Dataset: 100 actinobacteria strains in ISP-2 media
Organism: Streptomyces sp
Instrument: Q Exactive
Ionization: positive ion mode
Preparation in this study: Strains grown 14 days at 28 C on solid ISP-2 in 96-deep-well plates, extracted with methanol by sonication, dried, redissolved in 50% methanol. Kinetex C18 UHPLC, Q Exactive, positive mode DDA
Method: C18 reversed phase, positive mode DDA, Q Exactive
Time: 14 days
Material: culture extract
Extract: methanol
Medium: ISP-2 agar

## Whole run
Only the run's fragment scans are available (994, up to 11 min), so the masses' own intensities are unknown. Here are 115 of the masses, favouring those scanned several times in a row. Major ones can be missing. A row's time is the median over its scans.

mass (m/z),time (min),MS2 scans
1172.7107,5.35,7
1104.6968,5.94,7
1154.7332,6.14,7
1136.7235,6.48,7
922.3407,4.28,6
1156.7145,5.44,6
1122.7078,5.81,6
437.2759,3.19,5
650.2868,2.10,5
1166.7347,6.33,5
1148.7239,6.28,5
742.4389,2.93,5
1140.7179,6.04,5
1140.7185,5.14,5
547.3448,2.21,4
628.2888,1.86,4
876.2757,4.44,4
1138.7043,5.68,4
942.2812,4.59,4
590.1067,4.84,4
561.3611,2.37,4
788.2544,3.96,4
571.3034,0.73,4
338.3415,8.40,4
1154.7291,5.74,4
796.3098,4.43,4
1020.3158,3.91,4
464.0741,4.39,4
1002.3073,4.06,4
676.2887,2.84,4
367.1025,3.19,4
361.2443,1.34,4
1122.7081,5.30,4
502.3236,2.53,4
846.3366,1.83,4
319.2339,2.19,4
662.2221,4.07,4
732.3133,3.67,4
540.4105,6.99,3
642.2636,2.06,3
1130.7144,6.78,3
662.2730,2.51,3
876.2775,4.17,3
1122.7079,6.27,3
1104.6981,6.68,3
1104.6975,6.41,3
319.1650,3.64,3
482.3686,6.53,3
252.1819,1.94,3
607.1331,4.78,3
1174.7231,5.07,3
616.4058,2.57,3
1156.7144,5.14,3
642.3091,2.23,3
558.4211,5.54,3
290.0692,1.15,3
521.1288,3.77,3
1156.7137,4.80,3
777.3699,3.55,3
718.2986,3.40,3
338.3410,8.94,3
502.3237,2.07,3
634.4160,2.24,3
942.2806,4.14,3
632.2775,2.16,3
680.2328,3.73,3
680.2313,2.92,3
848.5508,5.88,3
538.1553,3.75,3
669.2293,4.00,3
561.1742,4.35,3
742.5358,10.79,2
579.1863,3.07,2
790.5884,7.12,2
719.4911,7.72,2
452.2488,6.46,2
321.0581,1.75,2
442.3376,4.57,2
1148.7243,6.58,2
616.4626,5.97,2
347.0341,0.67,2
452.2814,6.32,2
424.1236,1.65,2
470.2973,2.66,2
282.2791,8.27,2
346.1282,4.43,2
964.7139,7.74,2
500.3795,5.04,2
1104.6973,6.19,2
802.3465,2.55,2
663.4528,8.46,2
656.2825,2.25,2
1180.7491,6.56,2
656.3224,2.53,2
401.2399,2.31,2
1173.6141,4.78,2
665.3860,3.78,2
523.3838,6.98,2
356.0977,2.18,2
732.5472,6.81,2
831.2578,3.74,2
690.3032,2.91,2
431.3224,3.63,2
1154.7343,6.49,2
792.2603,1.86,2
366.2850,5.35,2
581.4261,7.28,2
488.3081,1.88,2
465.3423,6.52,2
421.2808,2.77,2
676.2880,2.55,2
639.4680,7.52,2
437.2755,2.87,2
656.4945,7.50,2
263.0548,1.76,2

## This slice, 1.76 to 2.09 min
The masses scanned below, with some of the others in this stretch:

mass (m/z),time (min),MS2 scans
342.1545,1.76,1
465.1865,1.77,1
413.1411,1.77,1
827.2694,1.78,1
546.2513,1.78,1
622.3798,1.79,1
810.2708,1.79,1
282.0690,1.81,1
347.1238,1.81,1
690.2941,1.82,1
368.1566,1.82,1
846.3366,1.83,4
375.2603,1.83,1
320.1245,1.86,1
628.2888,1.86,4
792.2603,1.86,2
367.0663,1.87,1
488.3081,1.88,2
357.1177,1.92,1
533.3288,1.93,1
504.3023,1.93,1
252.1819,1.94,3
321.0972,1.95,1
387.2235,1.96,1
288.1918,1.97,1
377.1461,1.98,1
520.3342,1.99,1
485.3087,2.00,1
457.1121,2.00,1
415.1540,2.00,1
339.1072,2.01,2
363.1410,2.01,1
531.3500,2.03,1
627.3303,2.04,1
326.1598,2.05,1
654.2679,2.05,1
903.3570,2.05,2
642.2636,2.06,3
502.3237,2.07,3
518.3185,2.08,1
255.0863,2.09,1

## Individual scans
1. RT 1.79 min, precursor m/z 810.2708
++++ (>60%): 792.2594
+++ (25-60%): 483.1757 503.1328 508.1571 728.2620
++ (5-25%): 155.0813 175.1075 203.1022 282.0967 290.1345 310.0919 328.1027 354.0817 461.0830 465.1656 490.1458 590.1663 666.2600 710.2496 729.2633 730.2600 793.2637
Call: Losses from the precursor: H2O to 792.2594.

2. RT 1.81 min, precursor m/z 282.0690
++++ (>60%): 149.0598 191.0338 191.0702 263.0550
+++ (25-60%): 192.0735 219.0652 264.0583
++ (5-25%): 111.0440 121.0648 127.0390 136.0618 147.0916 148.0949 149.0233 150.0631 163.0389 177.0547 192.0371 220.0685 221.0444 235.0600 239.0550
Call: By mass alone: 136.0618 C5H6N5+, 127.0390 C6H7O3+.

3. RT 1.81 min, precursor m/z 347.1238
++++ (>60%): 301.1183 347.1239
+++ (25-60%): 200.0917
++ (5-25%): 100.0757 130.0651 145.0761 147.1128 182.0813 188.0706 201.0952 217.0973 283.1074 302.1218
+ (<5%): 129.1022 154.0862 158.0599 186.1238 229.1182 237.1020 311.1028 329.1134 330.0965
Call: Fragment formulas: 301.1183 C16H17N2O4+, 200.0917 C9H14NO4+, 188.0706 C11H10NO2+, 100.0757 C5H10NO+. Likely formula C17H18N2O6 ([M+H]+, ion C17H19N2O6+). Likely class: Carboxylic acids and derivatives.
Ranked candidates for C17H18N2O6 [M+H]+:
- 5% O=C(O)CCCC(=O)C(=O)NC(Cc1c[nH]c2ccccc12)C(=O)O (in silico)
- 5% O=C(O)C(Cc1c[nH]c2ccccc12)NC(=O)C1OCCC(O)C1=O (in silico)
- 90% something else

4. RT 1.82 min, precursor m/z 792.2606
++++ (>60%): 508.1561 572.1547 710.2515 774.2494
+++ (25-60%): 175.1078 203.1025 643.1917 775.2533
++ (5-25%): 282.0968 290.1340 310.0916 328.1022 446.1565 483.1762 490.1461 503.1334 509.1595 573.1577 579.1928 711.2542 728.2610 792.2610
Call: Losses from the precursor: H2O to 774.2494.

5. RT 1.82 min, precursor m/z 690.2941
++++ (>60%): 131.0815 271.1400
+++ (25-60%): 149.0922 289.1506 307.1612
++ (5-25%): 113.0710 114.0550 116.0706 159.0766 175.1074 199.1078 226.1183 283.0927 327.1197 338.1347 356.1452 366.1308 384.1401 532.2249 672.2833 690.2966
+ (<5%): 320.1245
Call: Losses from the precursor: H2O to 672.2833. By mass alone: 159.0766 C6H11N2O3+, 149.0922 C5H13N2O3+, 131.0815 C5H11N2O2+, 114.0550 C5H8NO2+, 113.0710 C5H9N2O+.

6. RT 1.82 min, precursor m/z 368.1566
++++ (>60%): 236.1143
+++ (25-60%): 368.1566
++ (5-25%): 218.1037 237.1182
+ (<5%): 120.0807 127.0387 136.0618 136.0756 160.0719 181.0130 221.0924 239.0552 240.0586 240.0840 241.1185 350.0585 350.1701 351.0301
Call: Assigned product ions: 236.1143 C10H14N5O2+, 218.1037 C10H12N5O+. Likely formula C15H21N5O6 ([M+H]+, ion C15H22N5O6+). Likely class: Purine nucleosides.
Ranked candidates for C15H21N5O6 [M+H]+:
- 22% O=C(O)CCCCNc1ncnc2c1ncn2C1OC(CO)C(O)C1O
- 16% CC(CCNc1ncnc2c1ncn2C1OC(CO)C(O)C1O)C(=O)O (in silico)
- 62% something else

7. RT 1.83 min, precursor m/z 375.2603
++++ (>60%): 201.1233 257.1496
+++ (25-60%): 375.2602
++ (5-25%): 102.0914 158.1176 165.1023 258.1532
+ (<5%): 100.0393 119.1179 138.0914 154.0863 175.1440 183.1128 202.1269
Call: Peaks explained: 257.1496 C12H21N2O4+, 201.1233 C9H17N2O3+, 165.1023 C9H13N2O+, 158.1176 C8H16NO2+. Likely formula C17H34N4O5 ([M+H]+, ion C17H35N4O5+).
Ranked candidates for C17H34N4O5 [M+H]+:
- 19% CCC(=O)N(O)CCCCCNC(=O)CCC(=O)N(O)CCCCCN (in silico)
- 81% something else

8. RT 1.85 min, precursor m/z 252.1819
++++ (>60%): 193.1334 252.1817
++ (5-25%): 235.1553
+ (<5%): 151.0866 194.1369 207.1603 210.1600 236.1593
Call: Assigned ions: 235.1553 C12H19N4O+, 193.1334 C11H17N2O+. Likely formula C12H21N5O ([M+H]+, ion C12H22N5O+).
Ranked candidates for C12H21N5O [M+H]+:
- 21% Arglecin, CC(C)Cc1ncc(CCCNC(=N)N)[nH]c1=O
- 8% CC(C)C1C(=O)C(CCCNC(=N)N)=NC=C1N
- 3% C=C1NC(CCCN=C(N)N)C(=O)N2CCCC12 (in silico)
- 68% something else

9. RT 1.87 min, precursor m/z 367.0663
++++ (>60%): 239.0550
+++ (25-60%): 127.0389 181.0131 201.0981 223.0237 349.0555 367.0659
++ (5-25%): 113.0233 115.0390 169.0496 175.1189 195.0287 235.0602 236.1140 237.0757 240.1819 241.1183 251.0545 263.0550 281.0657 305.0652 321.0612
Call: Fragments: 349.0555 C16H13O9+, 239.0550 C11H11O6+, 181.0131 C8H5O5+. Ion formula probably C16H15O10+.

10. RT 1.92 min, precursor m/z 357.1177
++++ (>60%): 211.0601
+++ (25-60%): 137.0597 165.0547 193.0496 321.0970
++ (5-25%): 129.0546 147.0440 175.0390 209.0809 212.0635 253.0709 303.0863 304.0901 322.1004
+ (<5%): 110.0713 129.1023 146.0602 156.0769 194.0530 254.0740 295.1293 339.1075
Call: Fragment formulas: 211.0601 C10H11O5+, 193.0496 C10H9O4+, 165.0547 C9H9O3+, 137.0597 C8H9O2+. Likely formula C16H20O9 ([M+H]+, ion C16H21O9+).

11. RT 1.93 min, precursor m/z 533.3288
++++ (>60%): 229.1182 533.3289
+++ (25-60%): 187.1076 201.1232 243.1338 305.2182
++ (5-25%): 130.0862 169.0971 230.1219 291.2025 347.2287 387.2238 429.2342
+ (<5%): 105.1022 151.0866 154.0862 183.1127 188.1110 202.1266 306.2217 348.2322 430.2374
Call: Assigned ions: 305.2182 C13H29N4O4+, 229.1182 C10H17N2O4+, 201.1232 C9H17N2O3+, 187.1076 C8H15N2O3+. Likely formula C23H44N6O8 ([M+H]+, ion C23H45N6O8+). Likely class: Fatty Acyls.

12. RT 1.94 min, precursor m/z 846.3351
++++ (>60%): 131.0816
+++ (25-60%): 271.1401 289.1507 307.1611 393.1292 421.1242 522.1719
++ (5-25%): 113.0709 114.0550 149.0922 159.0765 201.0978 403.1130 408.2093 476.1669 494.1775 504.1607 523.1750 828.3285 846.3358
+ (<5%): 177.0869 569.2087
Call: By mass alone: 159.0765 C6H11N2O3+, 149.0922 C5H13N2O3+, 131.0816 C5H11N2O2+, 114.0550 C5H8NO2+, 113.0709 C5H9N2O+.

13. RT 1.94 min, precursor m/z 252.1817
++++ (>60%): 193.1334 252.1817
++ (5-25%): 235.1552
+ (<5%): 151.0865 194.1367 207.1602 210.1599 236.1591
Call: Peaks explained: 235.1552 C12H19N4O+, 193.1334 C11H17N2O+. Likely formula C12H21N5O ([M+H]+, ion C12H22N5O+).
Ranked candidates for C12H21N5O [M+H]+:
- 21% Arglecin, CC(C)Cc1ncc(CCCNC(=N)N)[nH]c1=O
- 8% CC(C)C1C(=O)C(CCCNC(=N)N)=NC=C1N
- 3% C=C1NC(CCCN=C(N)N)C(=O)N2CCCC12 (in silico)
- 68% something else

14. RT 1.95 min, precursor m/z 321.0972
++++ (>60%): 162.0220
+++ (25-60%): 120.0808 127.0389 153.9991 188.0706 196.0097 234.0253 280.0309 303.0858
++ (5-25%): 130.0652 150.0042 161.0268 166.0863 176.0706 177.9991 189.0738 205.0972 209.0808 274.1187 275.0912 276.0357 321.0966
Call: Losses from the precursor: H2O to 303.0858, CH2O2 to 275.0912. By mass alone: 130.0652 C9H8N+, 127.0389 C6H7O3+, 120.0808 C8H10N+. Commonly read as 120.0808 (phenylalanine immonium), though other structures fit. Candidate ion formulas, none certain: C13H19N2NaO4P+, score 0.18.

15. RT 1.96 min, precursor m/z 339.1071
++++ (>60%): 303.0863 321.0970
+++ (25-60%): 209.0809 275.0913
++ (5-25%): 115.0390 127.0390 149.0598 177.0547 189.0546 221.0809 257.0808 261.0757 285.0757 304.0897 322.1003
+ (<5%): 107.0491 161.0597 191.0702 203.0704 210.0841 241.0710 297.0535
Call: Assigned ions: 321.0970 C16H17O7+, 303.0863 C16H15O6+, 285.0757 C16H13O5+, 275.0913 C15H15O5+, 209.0809 C11H13O4+, 177.0547 C10H9O3+. Ion formula C16H19O8+; adduct and structure open.

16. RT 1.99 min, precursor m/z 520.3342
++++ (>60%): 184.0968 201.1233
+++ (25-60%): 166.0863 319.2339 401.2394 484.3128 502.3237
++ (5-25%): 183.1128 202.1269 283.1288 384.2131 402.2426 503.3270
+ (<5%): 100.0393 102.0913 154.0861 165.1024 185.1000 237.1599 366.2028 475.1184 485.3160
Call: Fragment formulas: 401.2394 C18H33N4O6+, 201.1233 C9H17N2O3+, 184.0968 C9H14NO3+. Likely formula C23H45N5O8 ([M+H]+, ion C23H46N5O8+). Likely class: Fatty Acyls.

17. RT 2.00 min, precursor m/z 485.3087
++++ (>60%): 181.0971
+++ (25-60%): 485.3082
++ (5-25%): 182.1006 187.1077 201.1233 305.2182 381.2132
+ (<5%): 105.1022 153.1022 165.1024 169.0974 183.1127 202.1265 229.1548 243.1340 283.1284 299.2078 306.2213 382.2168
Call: Unassigned.

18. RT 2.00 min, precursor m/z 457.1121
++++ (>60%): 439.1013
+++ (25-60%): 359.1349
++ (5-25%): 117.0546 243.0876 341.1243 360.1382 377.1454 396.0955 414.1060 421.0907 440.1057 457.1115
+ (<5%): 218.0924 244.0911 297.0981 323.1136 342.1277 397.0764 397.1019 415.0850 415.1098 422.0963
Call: Neutral losses: H2O (water) to 439.1013, H3O4P (phosphoric acid) to 359.1349. Level 3: C17H21N4O9P | [M+H]+ | flavin mononucleotide or isomer | Cc1cc2nc3c(O)nc(=O)nc-3n(CC(O)C(O)C(O)COP(=O)(O)O)c2cc1C. (Flavin nucleotides)

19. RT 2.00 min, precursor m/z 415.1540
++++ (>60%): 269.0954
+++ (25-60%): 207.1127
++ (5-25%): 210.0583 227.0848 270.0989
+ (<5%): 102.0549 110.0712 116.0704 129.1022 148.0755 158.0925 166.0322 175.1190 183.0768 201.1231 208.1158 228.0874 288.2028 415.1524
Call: Losses from the precursor: C6H10O4 to 269.0954.

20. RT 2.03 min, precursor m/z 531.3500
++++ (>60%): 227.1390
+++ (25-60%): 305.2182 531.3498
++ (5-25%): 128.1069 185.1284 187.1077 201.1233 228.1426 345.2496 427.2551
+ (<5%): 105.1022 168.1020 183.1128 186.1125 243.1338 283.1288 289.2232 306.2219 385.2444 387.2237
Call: Peaks explained: 305.2182 C13H29N4O4+, 227.1390 C11H19N2O3+, 201.1233 C9H17N2O3+, 185.1284 C9H17N2O2+. Likely formula C24H46N6O7 ([M+H]+, ion C24H47N6O7+). Likely class: Fatty Acyls.
Ranked candidates for C24H46N6O7 [M+H]+:
- 7% CC(=O)NCCCCCNC(=O)CCC(=O)N(O)CCCCCNC(=O)CCC(=O)N(O)CCCCN (in silico)
- 5% CC(=O)N(O)CCCCCNC(=O)CCC(=O)N(O)CCCCCNC(=O)CCC(=O)NCCCCN (in silico)
- 88% something else

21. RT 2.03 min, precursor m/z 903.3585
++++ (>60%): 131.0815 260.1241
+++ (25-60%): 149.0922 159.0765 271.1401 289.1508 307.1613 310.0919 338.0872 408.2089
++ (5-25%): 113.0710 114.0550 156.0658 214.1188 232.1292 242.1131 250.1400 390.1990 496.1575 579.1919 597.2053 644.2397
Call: By mass alone: 159.0765 C6H11N2O3+, 156.0658 C7H10NO3+, 149.0922 C5H13N2O3+, 131.0815 C5H11N2O2+, 114.0550 C5H8NO2+.

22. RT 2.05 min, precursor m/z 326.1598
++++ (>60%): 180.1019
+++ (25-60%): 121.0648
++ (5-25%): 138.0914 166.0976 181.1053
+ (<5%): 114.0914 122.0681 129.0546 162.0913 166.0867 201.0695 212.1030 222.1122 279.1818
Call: Losses from the precursor: C6H10O4 to 180.1019. Fragments: 180.1019 C10H14NO2+, 138.0914 C8H12NO+, 121.0648 C8H9O+. Ion formula probably C16H24NO6+.
Ranked candidates for C16H23NO6 [M+H]+:
- 6% COc1ccc(CC(NC(=O)OC(C)(C)C)C(=O)O)cc1OC
- 4% CC(=O)NCCc1ccc(OC2OC(C)C(O)C(O)C2O)cc1 (in silico)
- 90% something else

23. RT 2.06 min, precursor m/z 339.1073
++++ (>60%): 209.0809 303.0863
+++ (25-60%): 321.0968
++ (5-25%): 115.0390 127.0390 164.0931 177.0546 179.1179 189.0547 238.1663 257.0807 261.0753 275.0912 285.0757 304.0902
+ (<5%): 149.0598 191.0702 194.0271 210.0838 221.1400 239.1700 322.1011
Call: Peaks explained: 321.0968 C16H17O7+, 303.0863 C16H15O6+, 285.0757 C16H13O5+, 275.0912 C15H15O5+, 209.0809 C11H13O4+, 177.0546 C10H9O3+. Ion formula C16H19O8+; adduct and structure open.

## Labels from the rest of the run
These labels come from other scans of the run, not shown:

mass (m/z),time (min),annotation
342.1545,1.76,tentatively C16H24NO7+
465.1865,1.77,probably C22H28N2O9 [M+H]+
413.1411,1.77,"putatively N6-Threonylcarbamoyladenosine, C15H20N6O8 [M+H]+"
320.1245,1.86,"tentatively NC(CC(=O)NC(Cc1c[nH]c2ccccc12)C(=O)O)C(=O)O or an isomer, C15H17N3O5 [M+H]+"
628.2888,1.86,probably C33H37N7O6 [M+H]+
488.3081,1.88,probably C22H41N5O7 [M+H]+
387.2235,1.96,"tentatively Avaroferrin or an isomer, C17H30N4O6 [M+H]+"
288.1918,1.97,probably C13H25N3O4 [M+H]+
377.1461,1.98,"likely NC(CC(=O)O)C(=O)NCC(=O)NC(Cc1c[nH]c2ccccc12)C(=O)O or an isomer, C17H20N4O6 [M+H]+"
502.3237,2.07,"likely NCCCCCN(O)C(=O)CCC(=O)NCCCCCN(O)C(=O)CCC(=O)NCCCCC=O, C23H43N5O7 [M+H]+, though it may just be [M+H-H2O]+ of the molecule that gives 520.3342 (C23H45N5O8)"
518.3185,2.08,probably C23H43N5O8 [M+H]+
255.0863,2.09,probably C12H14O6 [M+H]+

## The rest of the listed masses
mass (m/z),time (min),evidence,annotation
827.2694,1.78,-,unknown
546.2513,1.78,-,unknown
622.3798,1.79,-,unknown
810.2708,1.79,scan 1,unknown
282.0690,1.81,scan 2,unknown
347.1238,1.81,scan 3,probably C17H18N2O6 [M+H]+
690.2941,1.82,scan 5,unknown
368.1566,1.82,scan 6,probably C15H21N5O6 [M+H]+
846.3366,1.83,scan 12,unknown
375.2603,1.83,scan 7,probably C17H34N4O5 [M+H]+
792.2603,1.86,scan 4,unknown
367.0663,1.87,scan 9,tentatively C16H15O10+
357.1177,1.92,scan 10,probably C16H20O9 [M+H]+
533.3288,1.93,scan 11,probably C23H44N6O8 [M+H]+
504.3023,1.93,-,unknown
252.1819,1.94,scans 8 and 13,probably C12H21N5O [M+H]+
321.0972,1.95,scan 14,unknown
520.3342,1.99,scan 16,probably C23H45N5O8 [M+H]+
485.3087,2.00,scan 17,unknown
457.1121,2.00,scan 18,"tentatively flavin mononucleotide or an isomer, C17H21N4O9P [M+H]+"
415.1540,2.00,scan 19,unknown
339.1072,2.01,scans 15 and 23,C16H19O8+
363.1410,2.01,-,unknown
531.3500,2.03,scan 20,probably C24H46N6O7 [M+H]+
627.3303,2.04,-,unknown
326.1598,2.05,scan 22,tentatively C16H24NO6+
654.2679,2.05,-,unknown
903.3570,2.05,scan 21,unknown
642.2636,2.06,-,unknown